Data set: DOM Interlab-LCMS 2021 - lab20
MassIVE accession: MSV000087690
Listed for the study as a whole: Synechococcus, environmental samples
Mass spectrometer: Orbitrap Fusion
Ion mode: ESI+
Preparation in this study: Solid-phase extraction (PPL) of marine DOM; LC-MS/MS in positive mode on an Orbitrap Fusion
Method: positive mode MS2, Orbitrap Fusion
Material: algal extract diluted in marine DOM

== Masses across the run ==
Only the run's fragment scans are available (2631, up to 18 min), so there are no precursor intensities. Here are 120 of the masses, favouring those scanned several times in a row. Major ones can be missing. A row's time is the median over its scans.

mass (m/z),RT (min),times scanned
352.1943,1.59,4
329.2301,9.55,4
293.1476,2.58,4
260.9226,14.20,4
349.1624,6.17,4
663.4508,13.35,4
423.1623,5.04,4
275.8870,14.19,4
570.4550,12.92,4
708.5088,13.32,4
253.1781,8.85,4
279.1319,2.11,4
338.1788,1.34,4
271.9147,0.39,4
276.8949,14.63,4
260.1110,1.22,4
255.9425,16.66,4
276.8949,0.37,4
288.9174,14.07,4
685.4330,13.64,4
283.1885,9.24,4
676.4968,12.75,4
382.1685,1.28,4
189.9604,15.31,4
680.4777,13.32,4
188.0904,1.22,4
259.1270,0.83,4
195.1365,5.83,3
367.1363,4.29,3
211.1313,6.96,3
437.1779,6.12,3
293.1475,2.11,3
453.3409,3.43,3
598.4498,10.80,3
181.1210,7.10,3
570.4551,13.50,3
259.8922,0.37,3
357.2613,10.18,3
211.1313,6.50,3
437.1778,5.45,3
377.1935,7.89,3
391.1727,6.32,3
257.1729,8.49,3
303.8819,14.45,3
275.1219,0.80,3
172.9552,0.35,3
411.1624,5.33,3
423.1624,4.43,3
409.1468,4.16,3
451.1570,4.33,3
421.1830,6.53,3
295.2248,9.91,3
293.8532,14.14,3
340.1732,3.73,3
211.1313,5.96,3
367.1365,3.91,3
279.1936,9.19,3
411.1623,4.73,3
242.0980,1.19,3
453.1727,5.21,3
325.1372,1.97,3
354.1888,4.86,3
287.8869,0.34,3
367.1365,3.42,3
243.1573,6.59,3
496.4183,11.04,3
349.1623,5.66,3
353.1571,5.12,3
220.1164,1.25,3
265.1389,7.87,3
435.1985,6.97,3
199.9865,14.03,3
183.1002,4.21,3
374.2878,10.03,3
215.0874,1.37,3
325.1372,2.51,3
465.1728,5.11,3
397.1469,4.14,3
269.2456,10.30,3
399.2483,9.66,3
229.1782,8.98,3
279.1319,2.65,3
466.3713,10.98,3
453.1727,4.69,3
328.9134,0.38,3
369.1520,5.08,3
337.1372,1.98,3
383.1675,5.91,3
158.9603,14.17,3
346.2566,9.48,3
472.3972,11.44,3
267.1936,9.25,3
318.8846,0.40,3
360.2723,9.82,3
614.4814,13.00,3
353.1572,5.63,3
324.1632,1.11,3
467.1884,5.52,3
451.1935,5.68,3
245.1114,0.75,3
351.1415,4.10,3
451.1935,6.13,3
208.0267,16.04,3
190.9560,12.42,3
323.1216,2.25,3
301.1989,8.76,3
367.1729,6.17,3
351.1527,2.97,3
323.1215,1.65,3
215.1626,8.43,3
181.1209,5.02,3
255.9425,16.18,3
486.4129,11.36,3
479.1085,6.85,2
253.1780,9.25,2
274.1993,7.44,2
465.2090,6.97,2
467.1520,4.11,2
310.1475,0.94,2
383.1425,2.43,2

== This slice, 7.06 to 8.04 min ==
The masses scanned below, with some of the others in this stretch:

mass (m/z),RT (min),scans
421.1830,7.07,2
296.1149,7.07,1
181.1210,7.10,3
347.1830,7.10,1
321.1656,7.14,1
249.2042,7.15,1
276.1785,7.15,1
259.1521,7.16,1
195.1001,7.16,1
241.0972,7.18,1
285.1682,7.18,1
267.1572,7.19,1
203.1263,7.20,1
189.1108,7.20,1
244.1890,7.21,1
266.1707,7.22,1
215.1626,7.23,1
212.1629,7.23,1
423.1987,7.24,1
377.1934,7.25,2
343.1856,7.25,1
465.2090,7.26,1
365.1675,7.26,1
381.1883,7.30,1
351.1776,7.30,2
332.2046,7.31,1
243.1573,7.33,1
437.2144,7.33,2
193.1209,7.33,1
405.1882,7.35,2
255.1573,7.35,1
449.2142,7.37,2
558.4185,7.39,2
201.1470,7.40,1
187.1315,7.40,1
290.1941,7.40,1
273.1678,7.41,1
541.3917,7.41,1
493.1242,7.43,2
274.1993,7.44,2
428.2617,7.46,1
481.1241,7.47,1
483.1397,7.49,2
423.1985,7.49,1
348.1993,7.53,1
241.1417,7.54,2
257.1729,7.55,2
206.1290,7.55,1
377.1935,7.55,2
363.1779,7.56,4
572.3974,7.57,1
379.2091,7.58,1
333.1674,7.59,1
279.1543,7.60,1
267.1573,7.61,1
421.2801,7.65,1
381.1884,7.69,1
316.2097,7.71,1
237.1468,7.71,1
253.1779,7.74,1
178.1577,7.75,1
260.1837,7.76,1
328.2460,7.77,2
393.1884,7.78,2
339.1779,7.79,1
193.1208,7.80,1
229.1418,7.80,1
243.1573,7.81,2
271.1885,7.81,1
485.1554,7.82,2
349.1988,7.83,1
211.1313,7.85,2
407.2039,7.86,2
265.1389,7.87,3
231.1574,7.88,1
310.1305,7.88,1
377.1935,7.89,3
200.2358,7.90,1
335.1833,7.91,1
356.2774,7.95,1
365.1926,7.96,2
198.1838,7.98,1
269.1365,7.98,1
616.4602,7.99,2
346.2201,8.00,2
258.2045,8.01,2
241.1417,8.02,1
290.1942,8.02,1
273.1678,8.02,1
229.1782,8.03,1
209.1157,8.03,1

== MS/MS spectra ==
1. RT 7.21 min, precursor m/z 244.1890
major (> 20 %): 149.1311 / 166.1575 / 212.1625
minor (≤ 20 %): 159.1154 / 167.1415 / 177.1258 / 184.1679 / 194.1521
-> Likely formula C13H25NO3 ([M+H]+, ion C13H26NO3+).
Fragment ions: 149.1311 C11H17+ | 159.1154 C12H15+ | 166.1575 C11H20N+ (loss of C2H6O3) | 167.1415 C11H19O+ (loss of C2H7NO2) | 177.1258 C12H17O+ | 184.1679 C11H22NO+ (loss of C2H4O2) | 194.1521 C12H20NO+ | 212.1625 C12H22NO2+ (loss of CH4O)

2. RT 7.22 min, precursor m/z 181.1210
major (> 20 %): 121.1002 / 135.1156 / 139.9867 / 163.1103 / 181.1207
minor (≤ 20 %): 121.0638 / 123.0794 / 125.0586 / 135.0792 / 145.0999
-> Composition C11H17O2+; not identified further.
Fragment ions: 121.0638 C8H9O+ (loss of C3H8O) | 121.1002 C9H13+ (loss of C2H4O2) | 123.0794 C8H11O+ (loss of C3H6O) | 125.0586 C7H9O2+ (loss of C4H8) | 135.0792 C9H11O+ (loss of C2H6O) | 135.1156 C10H15+ (loss of CH2O2) | 145.0999 C11H13+ (loss of 2 H2O) | 163.1103 C11H15O+ (loss of H2O) | 181.1207 C11H17O2+ precursor

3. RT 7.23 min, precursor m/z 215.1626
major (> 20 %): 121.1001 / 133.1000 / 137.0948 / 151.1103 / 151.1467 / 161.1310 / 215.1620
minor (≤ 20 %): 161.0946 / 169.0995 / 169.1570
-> Likely formula C12H22O3 ([M+H]+, ion C12H23O3+).
Fragment ions: 121.1001 C9H13+ | 133.1000 C10H13+ | 137.0948 C9H13O+ | 151.1103 C10H15O+ | 151.1467 C11H19+ (loss of CH2O2 + H2O) | 161.1310 C12H17+ (loss of 3 H2O) | 169.1570 C11H21O+ (loss of CH2O2) | 215.1620 C12H23O3+ precursor

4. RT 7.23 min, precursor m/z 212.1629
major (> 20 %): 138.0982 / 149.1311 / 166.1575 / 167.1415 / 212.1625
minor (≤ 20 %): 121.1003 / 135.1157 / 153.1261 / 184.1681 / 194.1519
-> Composition C12H22NO2+; not identified further.
Fragment ions: 121.1003 C9H13+ (loss of C3H9NO2) | 135.1157 C10H15+ (loss of C2H7NO2) | 149.1311 C11H17+ (loss of CH5NO2) | 153.1261 C10H17O+ (loss of C2H5NO) | 166.1575 C11H20N+ (loss of CH2O2) | 167.1415 C11H19O+ (loss of CH3NO) | 184.1681 C11H22NO+ (loss of CO) | 194.1519 C12H20NO+ (loss of H2O) | 212.1625 C12H22NO2+ precursor

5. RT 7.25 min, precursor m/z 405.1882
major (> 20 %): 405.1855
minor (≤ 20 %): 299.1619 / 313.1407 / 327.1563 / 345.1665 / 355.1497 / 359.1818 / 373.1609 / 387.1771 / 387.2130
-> Composition C22H29O7+; not identified further.
Fragment ions: 299.1619 C19H23O3+ | 313.1407 C19H21O4+ (loss of C3H8O3) | 327.1563 C20H23O4+ (loss of C2H6O3) | 345.1665 C20H25O5+ (loss of C2H4O2) | 355.1497 C21H23O5+ | 359.1818 C21H27O5+ (loss of CH2O2) | 373.1609 C21H25O6+ (loss of CH4O) | 387.1771 C22H27O6+ (loss of H2O) | 405.1855 C22H29O7+ precursor

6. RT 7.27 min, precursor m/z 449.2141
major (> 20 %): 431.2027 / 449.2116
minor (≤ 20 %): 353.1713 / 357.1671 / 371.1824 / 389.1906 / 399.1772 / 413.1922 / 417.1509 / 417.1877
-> Likely formula C24H32O8 ([M+H]+, ion C24H33O8+).
Fragment ions: 353.1713 C22H25O4+ | 357.1671 C21H25O5+ (loss of C3H8O3) | 371.1824 C22H27O5+ (loss of C2H6O3) | 399.1772 C23H27O6+ | 413.1922 C24H29O6+ (loss of 2 H2O) | 417.1877 C23H29O7+ (loss of CH4O) | 431.2027 C24H31O7+ (loss of H2O) | 449.2116 C24H33O8+ precursor

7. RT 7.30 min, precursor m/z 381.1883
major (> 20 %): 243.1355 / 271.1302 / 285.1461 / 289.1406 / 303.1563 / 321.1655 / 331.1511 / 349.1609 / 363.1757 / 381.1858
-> Likely formula C20H28O7 ([M+H]+, ion C20H29O7+).
Fragment ions: 243.1355 C16H19O2+ | 271.1302 C17H19O3+ | 285.1461 C18H21O3+ | 289.1406 C17H21O4+ (loss of C3H8O3) | 303.1563 C18H23O4+ (loss of C2H6O3) | 331.1511 C19H23O5+ | 349.1609 C19H25O6+ (loss of CH4O) | 381.1858 C20H29O7+ precursor

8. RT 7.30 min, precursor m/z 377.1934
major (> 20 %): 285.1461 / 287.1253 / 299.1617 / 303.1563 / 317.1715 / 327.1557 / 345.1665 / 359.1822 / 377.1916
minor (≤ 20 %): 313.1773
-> Composition C21H29O6+; not identified further.
Fragment ions: 285.1461 C18H21O3+ (loss of C3H8O3) | 287.1253 C17H19O4+ (loss of C4H10O2) | 299.1617 C19H23O3+ (loss of C2H6O3) | 303.1563 C18H23O4+ (loss of C3H6O2) | 313.1773 C20H25O3+ (loss of CH2O2 + H2O) | 317.1715 C19H25O4+ (loss of C2H4O2) | 327.1557 C20H23O4+ | 345.1665 C20H25O5+ (loss of CH4O) | 359.1822 C21H27O5+ (loss of H2O) | 377.1916 C21H29O6+ precursor

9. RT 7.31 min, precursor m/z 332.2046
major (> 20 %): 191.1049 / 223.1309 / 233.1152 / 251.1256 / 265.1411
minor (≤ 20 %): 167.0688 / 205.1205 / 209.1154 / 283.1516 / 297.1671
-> Likely formula C16H26O6 ([M+NH4]+, ion C16H30NO6+).
Fragment ions: 167.0688 C9H11O3+ | 205.1205 C13H17O2+ | 223.1309 C13H19O3+ | 233.1152 C14H17O3+ | 251.1256 C14H19O4+ | 265.1411 C15H21O4+ | 283.1516 C15H23O5+ | 297.1671 C16H25O5+ (loss of H2O + NH3)

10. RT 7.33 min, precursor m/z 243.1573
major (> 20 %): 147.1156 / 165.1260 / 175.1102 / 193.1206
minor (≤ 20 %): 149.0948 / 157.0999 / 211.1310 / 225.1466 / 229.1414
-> Composition C13H23O4+; not identified further.
Fragment ions: 147.1156 C11H15+ | 149.0948 C10H13O+ | 157.0999 C12H13+ | 165.1260 C11H17O+ (loss of C2H6O3) | 175.1102 C12H15O+ | 193.1206 C12H17O2+ | 211.1310 C12H19O3+ (loss of CH4O) | 225.1466 C13H21O3+ (loss of H2O) | 229.1414 C12H21O4+ (loss of CH2)

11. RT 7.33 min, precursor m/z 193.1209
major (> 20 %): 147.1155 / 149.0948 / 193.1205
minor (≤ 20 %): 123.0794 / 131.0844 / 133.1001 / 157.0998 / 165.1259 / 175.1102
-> Composition C12H17O2+; not identified further.
Fragment ions: 123.0794 C8H11O+ (loss of C4H6O) | 131.0844 C10H11+ (loss of C2H6O2) | 133.1001 C10H13+ (loss of C2H4O2) | 147.1155 C11H15+ (loss of CH2O2) | 149.0948 C10H13O+ (loss of C2H4O) | 157.0998 C12H13+ (loss of 2 H2O) | 165.1259 C11H17O+ (loss of CO) | 175.1102 C12H15O+ (loss of H2O) | 193.1205 C12H17O2+ precursor

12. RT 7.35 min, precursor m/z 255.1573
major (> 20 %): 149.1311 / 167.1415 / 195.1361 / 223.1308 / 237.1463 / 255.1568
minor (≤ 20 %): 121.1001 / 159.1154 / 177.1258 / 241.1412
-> Composition C14H23O4+; not identified further.
Fragment ions: 121.1001 C9H13+ | 149.1311 C11H17+ | 159.1154 C12H15+ | 167.1415 C11H19O+ (loss of C3H4O3) | 177.1258 C12H17O+ (loss of C2H6O3) | 195.1361 C12H19O2+ (loss of C2H4O2) | 223.1308 C13H19O3+ (loss of CH4O) | 237.1463 C14H21O3+ (loss of H2O) | 241.1412 C13H21O4+ (loss of CH2) | 255.1568 C14H23O4+ precursor

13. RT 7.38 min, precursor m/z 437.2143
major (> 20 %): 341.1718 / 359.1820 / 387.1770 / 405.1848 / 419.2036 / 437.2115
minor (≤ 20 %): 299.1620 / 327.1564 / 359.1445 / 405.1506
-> Likely formula C23H32O8 ([M+H]+, ion C23H33O8+).
Fragment ions: 299.1620 C19H23O3+ | 327.1564 C20H23O4+ | 341.1718 C21H25O4+ | 359.1445 C20H23O6+ | 359.1820 C21H27O5+ (loss of C2H6O3) | 387.1770 C22H27O6+ | 419.2036 C23H31O7+ (loss of H2O) | 437.2115 C23H33O8+ precursor

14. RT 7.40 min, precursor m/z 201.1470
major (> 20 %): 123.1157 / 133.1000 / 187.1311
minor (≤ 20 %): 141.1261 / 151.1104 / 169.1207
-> Likely formula C11H20O3 ([M+H]+, ion C11H21O3+).
Fragment ions: 123.1157 C9H15+ (loss of C2H6O3) | 133.1000 C10H13+ | 141.1261 C9H17O+ (loss of C2H4O2) | 151.1104 C10H15O+ | 169.1207 C10H17O2+ (loss of CH4O) | 187.1311 C10H19O3+ (loss of CH2)

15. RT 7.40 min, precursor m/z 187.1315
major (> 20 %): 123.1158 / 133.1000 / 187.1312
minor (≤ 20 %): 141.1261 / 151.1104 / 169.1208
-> Composition C10H19O3+; not identified further.
Fragment ions: 123.1158 C9H15+ (loss of CH2O2 + H2O) | 133.1000 C10H13+ (loss of 3 H2O) | 141.1261 C9H17O+ (loss of CH2O2) | 151.1104 C10H15O+ (loss of 2 H2O) | 169.1208 C10H17O2+ (loss of H2O) | 187.1312 C10H19O3+ precursor

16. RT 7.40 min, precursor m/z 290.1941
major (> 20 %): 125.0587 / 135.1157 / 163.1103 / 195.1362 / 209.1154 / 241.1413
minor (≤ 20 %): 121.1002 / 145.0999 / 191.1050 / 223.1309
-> Composition C14H28NO5+; not identified further.
Fragment ions: 121.1002 C9H13+ | 125.0587 C7H9O2+ | 135.1157 C10H15+ | 145.0999 C11H13+ | 163.1103 C11H15O+ | 191.1050 C12H15O2+ | 195.1362 C12H19O2+ | 209.1154 C12H17O3+ | 223.1309 C13H19O3+ | 241.1413 C13H21O4+

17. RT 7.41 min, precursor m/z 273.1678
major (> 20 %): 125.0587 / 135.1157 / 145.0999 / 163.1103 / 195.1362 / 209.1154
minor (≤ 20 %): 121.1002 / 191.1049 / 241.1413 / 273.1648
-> Likely formula C14H24O5 ([M+H]+, ion C14H25O5+).
Fragment ions: 121.1002 C9H13+ | 125.0587 C7H9O2+ | 135.1157 C10H15+ | 145.0999 C11H13+ | 163.1103 C11H15O+ | 191.1049 C12H15O2+ | 195.1362 C12H19O2+ (loss of C2H6O3) | 209.1154 C12H17O3+ | 241.1413 C13H21O4+ (loss of CH4O) | 273.1648 C14H25O5+ precursor

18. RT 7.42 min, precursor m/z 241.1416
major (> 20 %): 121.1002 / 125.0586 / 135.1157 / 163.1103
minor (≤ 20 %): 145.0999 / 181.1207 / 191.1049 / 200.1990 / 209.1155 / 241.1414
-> Composition C13H21O4+; not identified further.
Fragment ions: 121.1002 C9H13+ | 125.0586 C7H9O2+ | 135.1157 C10H15+ | 145.0999 C11H13+ | 163.1103 C11H15O+ (loss of C2H6O3) | 181.1207 C11H17O2+ (loss of C2H4O2) | 191.1049 C12H15O2+ | 209.1155 C12H17O3+ (loss of CH4O) | 241.1414 C13H21O4+ precursor

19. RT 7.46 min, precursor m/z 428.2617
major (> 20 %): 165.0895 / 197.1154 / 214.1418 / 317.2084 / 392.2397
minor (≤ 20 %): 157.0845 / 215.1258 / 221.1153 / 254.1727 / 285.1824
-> Likely formula C22H37NO7 ([M+H]+, ion C22H38NO7+).
Fragment ions: 157.0845 C8H13O3+ | 165.0895 C10H13O2+ | 197.1154 C11H17O3+ | 214.1418 C11H20NO3+ | 215.1258 C11H19O4+ | 221.1153 C13H17O3+ | 254.1727 C14H24NO3+ | 285.1824 C19H25O2+ | 317.2084 C20H29O3+ | 392.2397 C22H34NO5+ (loss of 2 H2O)

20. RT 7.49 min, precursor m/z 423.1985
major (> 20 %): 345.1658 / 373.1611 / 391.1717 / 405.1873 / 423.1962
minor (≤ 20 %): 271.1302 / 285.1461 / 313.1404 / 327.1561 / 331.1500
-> Likely formula C22H30O8 ([M+H]+, ion C22H31O8+).
Fragment ions: 271.1302 C17H19O3+ | 285.1461 C18H21O3+ | 313.1404 C19H21O4+ | 327.1561 C20H23O4+ | 331.1500 C19H23O5+ (loss of C3H8O3) | 345.1658 C20H25O5+ (loss of C2H6O3) | 373.1611 C21H25O6+ | 391.1717 C21H27O7+ (loss of CH4O) | 405.1873 C22H29O7+ (loss of H2O) | 423.1962 C22H31O8+ precursor

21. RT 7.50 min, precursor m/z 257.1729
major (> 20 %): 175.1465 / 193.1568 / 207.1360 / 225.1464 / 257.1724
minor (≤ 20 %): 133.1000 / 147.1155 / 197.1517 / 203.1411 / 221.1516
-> Composition C14H25O4+; not identified further.
Fragment ions: 133.1000 C10H13+ | 147.1155 C11H15+ | 175.1465 C13H19+ | 193.1568 C13H21O+ (loss of CH2O2 + H2O) | 197.1517 C12H21O2+ (loss of C2H4O2) | 203.1411 C14H19O+ (loss of 3 H2O) | 207.1360 C13H19O2+ | 221.1516 C14H21O2+ (loss of 2 H2O) | 225.1464 C13H21O3+ (loss of CH4O) | 257.1724 C14H25O4+ precursor

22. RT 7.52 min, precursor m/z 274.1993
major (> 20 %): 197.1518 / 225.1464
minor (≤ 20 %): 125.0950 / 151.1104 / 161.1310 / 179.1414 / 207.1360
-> Likely formula C14H24O4 ([M+NH4]+, ion C14H28NO4+).
Fragment ions: 125.0950 C8H13O+ | 161.1310 C12H17+ | 179.1414 C12H19O+ | 197.1518 C12H21O2+ (loss of C2H7NO2) | 207.1360 C13H19O2+ | 225.1464 C13H21O3+

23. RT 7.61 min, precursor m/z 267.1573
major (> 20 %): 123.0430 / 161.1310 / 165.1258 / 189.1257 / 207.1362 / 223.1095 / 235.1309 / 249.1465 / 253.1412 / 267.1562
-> Composition C15H23O4+; not identified further.
Fragment ions: 123.0430 C7H7O2+ | 161.1310 C12H17+ | 165.1258 C11H17O+ | 189.1257 C13H17O+ (loss of C2H6O3) | 207.1362 C13H19O2+ (loss of C2H4O2) | 235.1309 C14H19O3+ (loss of CH4O) | 249.1465 C15H21O3+ (loss of H2O) | 253.1412 C14H21O4+ (loss of CH2) | 267.1562 C15H23O4+ precursor

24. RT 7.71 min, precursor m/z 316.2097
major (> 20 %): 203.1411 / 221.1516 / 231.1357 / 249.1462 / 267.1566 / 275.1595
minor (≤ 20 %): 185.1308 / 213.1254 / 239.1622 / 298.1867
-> Likely formula C16H26O5 ([M+NH4]+, ion C16H30NO5+).
Fragment ions: 185.1308 C14H17+ | 203.1411 C14H19O+ | 213.1254 C15H17O+ | 221.1516 C14H21O2+ | 231.1357 C15H19O2+ | 239.1622 C14H23O3+ (loss of C2H7NO2) | 249.1462 C15H21O3+ | 267.1566 C15H23O4+

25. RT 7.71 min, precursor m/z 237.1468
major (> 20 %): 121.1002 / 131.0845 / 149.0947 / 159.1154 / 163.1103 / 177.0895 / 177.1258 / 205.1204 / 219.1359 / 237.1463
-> Composition C14H21O3+; not identified further.
Fragment ions: 121.1002 C9H13+ | 131.0845 C10H11+ | 149.0947 C10H13O+ (loss of C4H8O2) | 159.1154 C12H15+ (loss of C2H6O3) | 163.1103 C11H15O+ (loss of C3H6O2) | 177.0895 C11H13O2+ (loss of C3H8O) | 177.1258 C12H17O+ (loss of C2H4O2) | 205.1204 C13H17O2+ (loss of CH4O) | 219.1359 C14H19O2+ (loss of H2O) | 237.1463 C14H21O3+ precursor

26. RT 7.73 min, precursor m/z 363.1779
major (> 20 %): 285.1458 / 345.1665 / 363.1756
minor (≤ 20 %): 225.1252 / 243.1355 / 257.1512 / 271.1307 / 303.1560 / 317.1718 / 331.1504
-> Composition C20H27O6+; not identified further.
Fragment ions: 225.1252 C16H17O+ | 243.1355 C16H19O2+ | 257.1512 C17H21O2+ | 271.1307 C17H19O3+ (loss of C3H8O3) | 285.1458 C18H21O3+ (loss of C2H6O3) | 303.1560 C18H23O4+ (loss of C2H4O2) | 317.1718 C19H25O4+ (loss of CH2O2) | 331.1504 C19H23O5+ (loss of CH4O) | 345.1665 C20H25O5+ (loss of H2O) | 363.1756 C20H27O6+ precursor

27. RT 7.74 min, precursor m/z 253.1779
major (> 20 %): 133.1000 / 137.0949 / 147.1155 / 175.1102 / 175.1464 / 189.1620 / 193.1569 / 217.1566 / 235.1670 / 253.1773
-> Likely formula C15H24O3 ([M+H]+, ion C15H25O3+).
Fragment ions: 133.1000 C10H13+ | 137.0949 C9H13O+ | 147.1155 C11H15+ | 175.1102 C12H15O+ | 175.1464 C13H19+ (loss of C2H6O3) | 189.1620 C14H21+ (loss of CH2O2 + H2O) | 193.1569 C13H21O+ (loss of C2H4O2) | 217.1566 C15H21O+ (loss of 2 H2O) | 235.1670 C15H23O2+ (loss of H2O) | 253.1773 C15H25O3+ precursor

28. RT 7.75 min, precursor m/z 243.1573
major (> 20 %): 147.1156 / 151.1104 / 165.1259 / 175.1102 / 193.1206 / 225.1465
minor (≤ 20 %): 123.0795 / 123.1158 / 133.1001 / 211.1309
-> Likely formula C13H22O4 ([M+H]+, ion C13H23O4+).
Fragment ions: 123.0795 C8H11O+ | 123.1158 C9H15+ | 133.1001 C10H13+ | 147.1156 C11H15+ | 151.1104 C10H15O+ (loss of C3H8O3) | 165.1259 C11H17O+ (loss of C2H6O3) | 175.1102 C12H15O+ | 193.1206 C12H17O2+ | 211.1309 C12H19O3+ (loss of CH4O) | 225.1465 C13H21O3+ (loss of H2O)

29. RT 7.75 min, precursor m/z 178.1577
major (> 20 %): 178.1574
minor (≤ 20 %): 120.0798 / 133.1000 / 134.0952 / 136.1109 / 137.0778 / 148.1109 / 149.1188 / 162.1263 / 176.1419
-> Likely formula C12H19N ([M+H]+, ion C12H20N+).
Chance of each structure for C12H19N [M+H]+: 2,6-Diisopropylaniline, CC(C)c1cccc(C(C)C)c1N 31% | not listed 69%
Fragment ions: 120.0798 C8H10N+ (loss of C4H10) | 133.1000 C10H13+ (loss of C2H7N) | 134.0952 C9H12N+ (loss of C3H8) | 136.1109 C9H14N+ (loss of C3H6) | 148.1109 C10H14N+ (loss of C2H6) | 162.1263 C11H16N+ (loss of CH4) | 178.1574 C12H20N+ precursor

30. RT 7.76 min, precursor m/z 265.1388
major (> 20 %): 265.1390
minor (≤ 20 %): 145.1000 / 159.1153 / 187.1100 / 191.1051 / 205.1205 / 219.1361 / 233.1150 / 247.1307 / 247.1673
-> Appears at about the same time as scan 28, and the two masses fit one molecule, C13H22O4, as [M+H]+ there and [M+Na]+ here. That would make the ion C13H22NaO4+.
Fragment ions: 145.1000 C11H13+ | 159.1153 C12H15+ | 187.1100 C13H15O+ | 191.1051 C12H15O2+ | 205.1205 C13H17O2+ | 265.1390 C13H22NaO4+ precursor

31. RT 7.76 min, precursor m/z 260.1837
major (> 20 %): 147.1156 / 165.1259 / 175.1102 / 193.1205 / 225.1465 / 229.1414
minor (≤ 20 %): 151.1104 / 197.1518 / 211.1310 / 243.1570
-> Comes out with scan 28, and together they fit one molecule, C13H22O4, as [M+H]+ there and [M+NH4]+ here. So this ion is probably C13H26NO4+.
Fragment ions: 147.1156 C11H15+ | 151.1104 C10H15O+ | 165.1259 C11H17O+ | 175.1102 C12H15O+ | 193.1205 C12H17O2+ | 197.1518 C12H21O2+ (loss of CH5NO2) | 211.1310 C12H19O3+ | 225.1465 C13H21O3+ (loss of H2O + NH3) | 229.1414 C12H21O4+ (loss of CH5N) | 243.1570 C13H23O4+ (loss of NH3)

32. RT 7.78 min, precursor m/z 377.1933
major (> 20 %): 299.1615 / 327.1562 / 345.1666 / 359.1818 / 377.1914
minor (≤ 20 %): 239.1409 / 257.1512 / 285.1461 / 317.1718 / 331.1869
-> Composition C21H29O6+; not identified further.
Fragment ions: 239.1409 C17H19O+ | 257.1512 C17H21O2+ | 285.1461 C18H21O3+ (loss of C3H8O3) | 299.1615 C19H23O3+ (loss of C2H6O3) | 317.1718 C19H25O4+ (loss of C2H4O2) | 327.1562 C20H23O4+ | 331.1869 C20H27O4+ (loss of CH2O2) | 345.1666 C20H25O5+ (loss of CH4O) | 359.1818 C21H27O5+ (loss of H2O) | 377.1914 C21H29O6+ precursor

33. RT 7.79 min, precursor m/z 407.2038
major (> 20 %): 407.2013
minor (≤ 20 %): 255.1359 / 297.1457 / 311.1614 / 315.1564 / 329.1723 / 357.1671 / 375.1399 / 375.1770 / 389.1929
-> Likely formula C22H30O7 ([M+H]+, ion C22H31O7+).
Fragment ions: 255.1359 C17H19O2+ | 297.1457 C19H21O3+ | 311.1614 C20H23O3+ | 315.1564 C19H23O4+ (loss of C3H8O3) | 329.1723 C20H25O4+ (loss of C2H6O3) | 357.1671 C21H25O5+ | 375.1770 C21H27O6+ (loss of CH4O) | 389.1929 C22H29O6+ (loss of H2O) | 407.2013 C22H31O7+ precursor

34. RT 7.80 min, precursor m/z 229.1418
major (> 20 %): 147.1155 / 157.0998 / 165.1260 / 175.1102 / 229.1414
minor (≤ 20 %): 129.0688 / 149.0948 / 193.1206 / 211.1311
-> Composition C12H21O4+; not identified further.
Fragment ions: 129.0688 C10H9+ | 147.1155 C11H15+ | 149.0948 C10H13O+ | 157.0998 C12H13+ | 165.1260 C11H17O+ (loss of CH2O2 + H2O) | 175.1102 C12H15O+ (loss of 3 H2O) | 193.1206 C12H17O2+ (loss of 2 H2O) | 211.1311 C12H19O3+ (loss of H2O) | 229.1414 C12H21O4+ precursor

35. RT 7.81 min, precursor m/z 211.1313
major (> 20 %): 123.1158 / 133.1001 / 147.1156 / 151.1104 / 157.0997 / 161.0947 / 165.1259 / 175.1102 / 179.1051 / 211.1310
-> Composition C12H19O3+; not identified further.
Fragment ions: 123.1158 C9H15+ (loss of C3H4O3) | 133.1001 C10H13+ (loss of C2H6O3) | 147.1156 C11H15+ (loss of CH2O2 + H2O) | 151.1104 C10H15O+ (loss of C2H4O2) | 157.0997 C12H13+ (loss of 3 H2O) | 161.0947 C11H13O+ | 165.1259 C11H17O+ (loss of CH2O2) | 175.1102 C12H15O+ (loss of 2 H2O) | 179.1051 C11H15O2+ (loss of CH4O) | 211.1310 C12H19O3+ precursor

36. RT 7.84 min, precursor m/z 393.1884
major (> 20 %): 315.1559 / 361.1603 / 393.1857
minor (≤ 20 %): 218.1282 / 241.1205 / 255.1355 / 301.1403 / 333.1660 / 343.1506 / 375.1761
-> Likely formula C21H28O7 ([M+H]+, ion C21H29O7+).
Fragment ions: 218.1282 C14H18O2+• | 241.1205 C16H17O2+ | 255.1355 C17H19O2+ | 301.1403 C18H21O4+ (loss of C3H8O3) | 315.1559 C19H23O4+ (loss of C2H6O3) | 333.1660 C19H25O5+ (loss of C2H4O2) | 343.1506 C20H23O5+ | 361.1603 C20H25O6+ (loss of CH4O) | 375.1761 C21H27O6+ (loss of H2O) | 393.1857 C21H29O7+ precursor

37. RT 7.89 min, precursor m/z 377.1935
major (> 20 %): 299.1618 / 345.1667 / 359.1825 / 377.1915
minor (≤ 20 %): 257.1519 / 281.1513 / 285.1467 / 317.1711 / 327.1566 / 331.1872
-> Likely formula C21H28O6 ([M+H]+, ion C21H29O6+).
Fragment ions: 257.1519 C17H21O2+ | 281.1513 C19H21O2+ | 285.1467 C18H21O3+ (loss of C3H8O3) | 299.1618 C19H23O3+ (loss of C2H6O3) | 317.1711 C19H25O4+ (loss of C2H4O2) | 327.1566 C20H23O4+ | 331.1872 C20H27O4+ (loss of CH2O2) | 345.1667 C20H25O5+ (loss of CH4O) | 359.1825 C21H27O5+ (loss of H2O) | 377.1915 C21H29O6+ precursor

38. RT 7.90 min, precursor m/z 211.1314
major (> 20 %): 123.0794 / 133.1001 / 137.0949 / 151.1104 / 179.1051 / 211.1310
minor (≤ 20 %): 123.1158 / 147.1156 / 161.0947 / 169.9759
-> Composition C12H19O3+; not identified further.
Fragment ions: 123.0794 C8H11O+ (loss of C4H8O2) | 123.1158 C9H15+ (loss of C3H4O3) | 133.1001 C10H13+ (loss of C2H6O3) | 137.0949 C9H13O+ (loss of C3H6O2) | 147.1156 C11H15+ (loss of CH2O2 + H2O) | 151.1104 C10H15O+ (loss of C2H4O2) | 161.0947 C11H13O+ | 179.1051 C11H15O2+ (loss of CH4O) | 211.1310 C12H19O3+ precursor

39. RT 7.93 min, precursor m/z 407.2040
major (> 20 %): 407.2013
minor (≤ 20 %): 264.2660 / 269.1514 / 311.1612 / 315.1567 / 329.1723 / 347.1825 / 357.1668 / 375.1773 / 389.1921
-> Likely formula C22H30O7 ([M+H]+, ion C22H31O7+).
Fragment ions: 269.1514 C18H21O2+ | 311.1612 C20H23O3+ | 315.1567 C19H23O4+ (loss of C3H8O3) | 329.1723 C20H25O4+ (loss of C2H6O3) | 347.1825 C20H27O5+ (loss of C2H4O2) | 357.1668 C21H25O5+ | 375.1773 C21H27O6+ (loss of CH4O) | 389.1921 C22H29O6+ (loss of H2O) | 407.2013 C22H31O7+ precursor

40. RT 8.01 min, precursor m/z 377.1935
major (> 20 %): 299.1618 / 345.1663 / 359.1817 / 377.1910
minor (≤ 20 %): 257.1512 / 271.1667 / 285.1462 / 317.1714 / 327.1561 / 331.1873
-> Likely formula C21H28O6 ([M+H]+, ion C21H29O6+).
Fragment ions: 257.1512 C17H21O2+ | 271.1667 C18H23O2+ | 285.1462 C18H21O3+ (loss of C3H8O3) | 299.1618 C19H23O3+ (loss of C2H6O3) | 317.1714 C19H25O4+ (loss of C2H4O2) | 327.1561 C20H23O4+ | 331.1873 C20H27O4+ (loss of CH2O2) | 345.1663 C20H25O5+ (loss of CH4O) | 359.1817 C21H27O5+ (loss of H2O) | 377.1910 C21H29O6+ precursor

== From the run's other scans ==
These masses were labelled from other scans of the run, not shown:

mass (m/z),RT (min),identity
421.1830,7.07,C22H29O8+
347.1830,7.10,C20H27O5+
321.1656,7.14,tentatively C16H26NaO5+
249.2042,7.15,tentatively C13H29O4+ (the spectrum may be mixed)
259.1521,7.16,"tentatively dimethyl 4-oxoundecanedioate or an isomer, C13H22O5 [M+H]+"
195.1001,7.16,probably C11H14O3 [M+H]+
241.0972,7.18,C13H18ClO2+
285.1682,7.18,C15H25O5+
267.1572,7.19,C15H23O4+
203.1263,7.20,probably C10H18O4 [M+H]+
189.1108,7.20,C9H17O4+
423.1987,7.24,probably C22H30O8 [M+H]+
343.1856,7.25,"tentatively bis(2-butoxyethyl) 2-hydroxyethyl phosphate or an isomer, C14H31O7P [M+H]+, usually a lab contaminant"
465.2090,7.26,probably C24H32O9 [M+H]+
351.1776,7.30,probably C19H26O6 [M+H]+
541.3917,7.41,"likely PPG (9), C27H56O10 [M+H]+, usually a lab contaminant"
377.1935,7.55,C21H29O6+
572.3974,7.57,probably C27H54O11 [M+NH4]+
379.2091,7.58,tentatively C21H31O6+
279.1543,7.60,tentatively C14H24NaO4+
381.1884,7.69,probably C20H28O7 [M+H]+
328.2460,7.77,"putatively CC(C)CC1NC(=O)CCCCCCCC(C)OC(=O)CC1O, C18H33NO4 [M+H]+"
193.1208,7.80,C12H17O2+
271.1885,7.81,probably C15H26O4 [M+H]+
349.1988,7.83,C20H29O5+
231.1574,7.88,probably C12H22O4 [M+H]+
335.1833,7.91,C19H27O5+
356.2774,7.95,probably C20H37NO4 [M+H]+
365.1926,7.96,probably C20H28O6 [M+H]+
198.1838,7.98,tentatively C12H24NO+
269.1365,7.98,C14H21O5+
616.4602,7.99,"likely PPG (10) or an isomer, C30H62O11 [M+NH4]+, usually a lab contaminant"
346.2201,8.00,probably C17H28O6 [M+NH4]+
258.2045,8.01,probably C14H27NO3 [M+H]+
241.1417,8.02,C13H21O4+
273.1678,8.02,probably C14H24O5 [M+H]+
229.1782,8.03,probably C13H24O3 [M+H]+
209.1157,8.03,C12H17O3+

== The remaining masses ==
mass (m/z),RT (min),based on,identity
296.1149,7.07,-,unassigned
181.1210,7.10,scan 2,C11H17O2+
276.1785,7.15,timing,probably [M+NH4]+ of the molecule that gives 259.1521 (tentatively dimethyl 4-oxoundecanedioate or an isomer)
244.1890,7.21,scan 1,probably C13H25NO3 [M+H]+
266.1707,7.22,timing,probably [M+Na]+ of the molecule that gives 244.1890 (C13H25NO3)
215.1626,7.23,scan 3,probably C12H22O3 [M+H]+
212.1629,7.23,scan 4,C12H22NO2+
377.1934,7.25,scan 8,C21H29O6+
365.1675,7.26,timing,"probably [M+Na]+ of the molecule that gives 343.1856 (tentatively bis(2-butoxyethyl) 2-hydroxyethyl phosphate or an isomer), usually a lab contaminant"
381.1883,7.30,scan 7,probably C20H28O7 [M+H]+
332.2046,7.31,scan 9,probably C16H26O6 [M+NH4]+
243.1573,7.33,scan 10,C13H23O4+
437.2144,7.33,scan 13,probably C23H32O8 [M+H]+
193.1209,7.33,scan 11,C12H17O2+
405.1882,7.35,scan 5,C22H29O7+
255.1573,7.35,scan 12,C14H23O4+
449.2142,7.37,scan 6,probably C24H32O8 [M+H]+
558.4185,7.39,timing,"probably [M+NH4]+ of the molecule that gives 541.3917 (likely PPG (9)), usually a lab contaminant"
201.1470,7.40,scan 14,probably C11H20O3 [M+H]+
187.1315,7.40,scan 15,C10H19O3+
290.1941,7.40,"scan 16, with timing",probably [M+NH4]+ of the molecule that gives 273.1678 (C14H24O5)
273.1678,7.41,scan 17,probably C14H24O5 [M+H]+
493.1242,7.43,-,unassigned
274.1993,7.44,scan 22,probably C14H24O4 [M+NH4]+
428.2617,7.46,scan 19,probably C22H37NO7 [M+H]+
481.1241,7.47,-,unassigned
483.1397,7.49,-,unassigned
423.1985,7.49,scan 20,probably C22H30O8 [M+H]+
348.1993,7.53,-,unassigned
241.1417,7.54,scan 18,C13H21O4+
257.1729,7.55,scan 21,C14H25O4+
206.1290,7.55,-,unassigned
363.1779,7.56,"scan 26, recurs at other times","C20H27O6+ (perhaps background, or a peak's tail)"
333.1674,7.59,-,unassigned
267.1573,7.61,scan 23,C15H23O4+
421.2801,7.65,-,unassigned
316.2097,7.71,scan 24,probably C16H26O5 [M+NH4]+
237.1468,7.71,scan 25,C14H21O3+
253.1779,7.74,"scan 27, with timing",probably [M+H-H2O]+ of the molecule that gives 271.1885 (C15H26O4)
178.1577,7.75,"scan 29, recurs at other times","probably C12H19N [M+H]+ (perhaps background, or a peak's tail)"
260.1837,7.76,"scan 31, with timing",probably [M+NH4]+ of the molecule that gives 243.1573 (C13H22O4)
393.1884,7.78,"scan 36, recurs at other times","probably C21H28O7 [M+H]+ (perhaps background, or a peak's tail)"
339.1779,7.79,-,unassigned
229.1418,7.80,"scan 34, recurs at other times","C12H21O4+ (perhaps background, or a peak's tail)"
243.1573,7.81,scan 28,probably C13H22O4 [M+H]+
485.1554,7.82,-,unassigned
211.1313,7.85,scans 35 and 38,C12H19O3+
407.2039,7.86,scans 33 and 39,probably C22H30O7 [M+H]+
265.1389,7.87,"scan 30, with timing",probably [M+Na]+ of the molecule that gives 243.1573 (C13H22O4)
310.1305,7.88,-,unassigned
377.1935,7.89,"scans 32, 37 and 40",probably C21H28O6 [M+H]+
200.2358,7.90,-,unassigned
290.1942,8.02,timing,probably [M+NH4]+ of the molecule that gives 273.1678 (C14H24O5)

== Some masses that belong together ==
- At 7.16 min, 2 masses probably come from one molecule, tentatively dimethyl 4-oxoundecanedioate or an isomer (C13H22O5): 259.1521 [M+H]+ and 276.1785 [M+NH4]+.
- At 7.21 min, 2 masses probably come from one molecule, C13H25NO3: 244.1890 [M+H]+ and 266.1707 [M+Na]+.
- At 7.25 min, 2 masses probably come from one molecule, tentatively bis(2-butoxyethyl) 2-hydroxyethyl phosphate or an isomer (C14H31O7P), usually a lab contaminant: 343.1856 [M+H]+ and 365.1675 [M+Na]+.
- At 7.41 min, 2 masses probably come from one molecule, C14H24O5: 273.1678 [M+H]+ and 290.1941 [M+NH4]+.
- At 7.41 min, 2 masses probably come from one molecule, likely PPG (9) (C27H56O10), usually a lab contaminant: 541.3917 [M+H]+ and 558.4185 [M+NH4]+.
- At 7.81 min, 3 masses probably come from one molecule, C13H22O4: 243.1573 [M+H]+, 265.1389 [M+Na]+ and 260.1837 [M+NH4]+.
- At 7.81 min, 2 masses probably come from one molecule, C15H26O4: 271.1885 [M+H]+ and 253.1779 [M+H-H2O]+.
- At 8.02 min, 2 masses probably come from one molecule, C14H24O5: 273.1678 [M+H]+ and 290.1942 [M+NH4]+.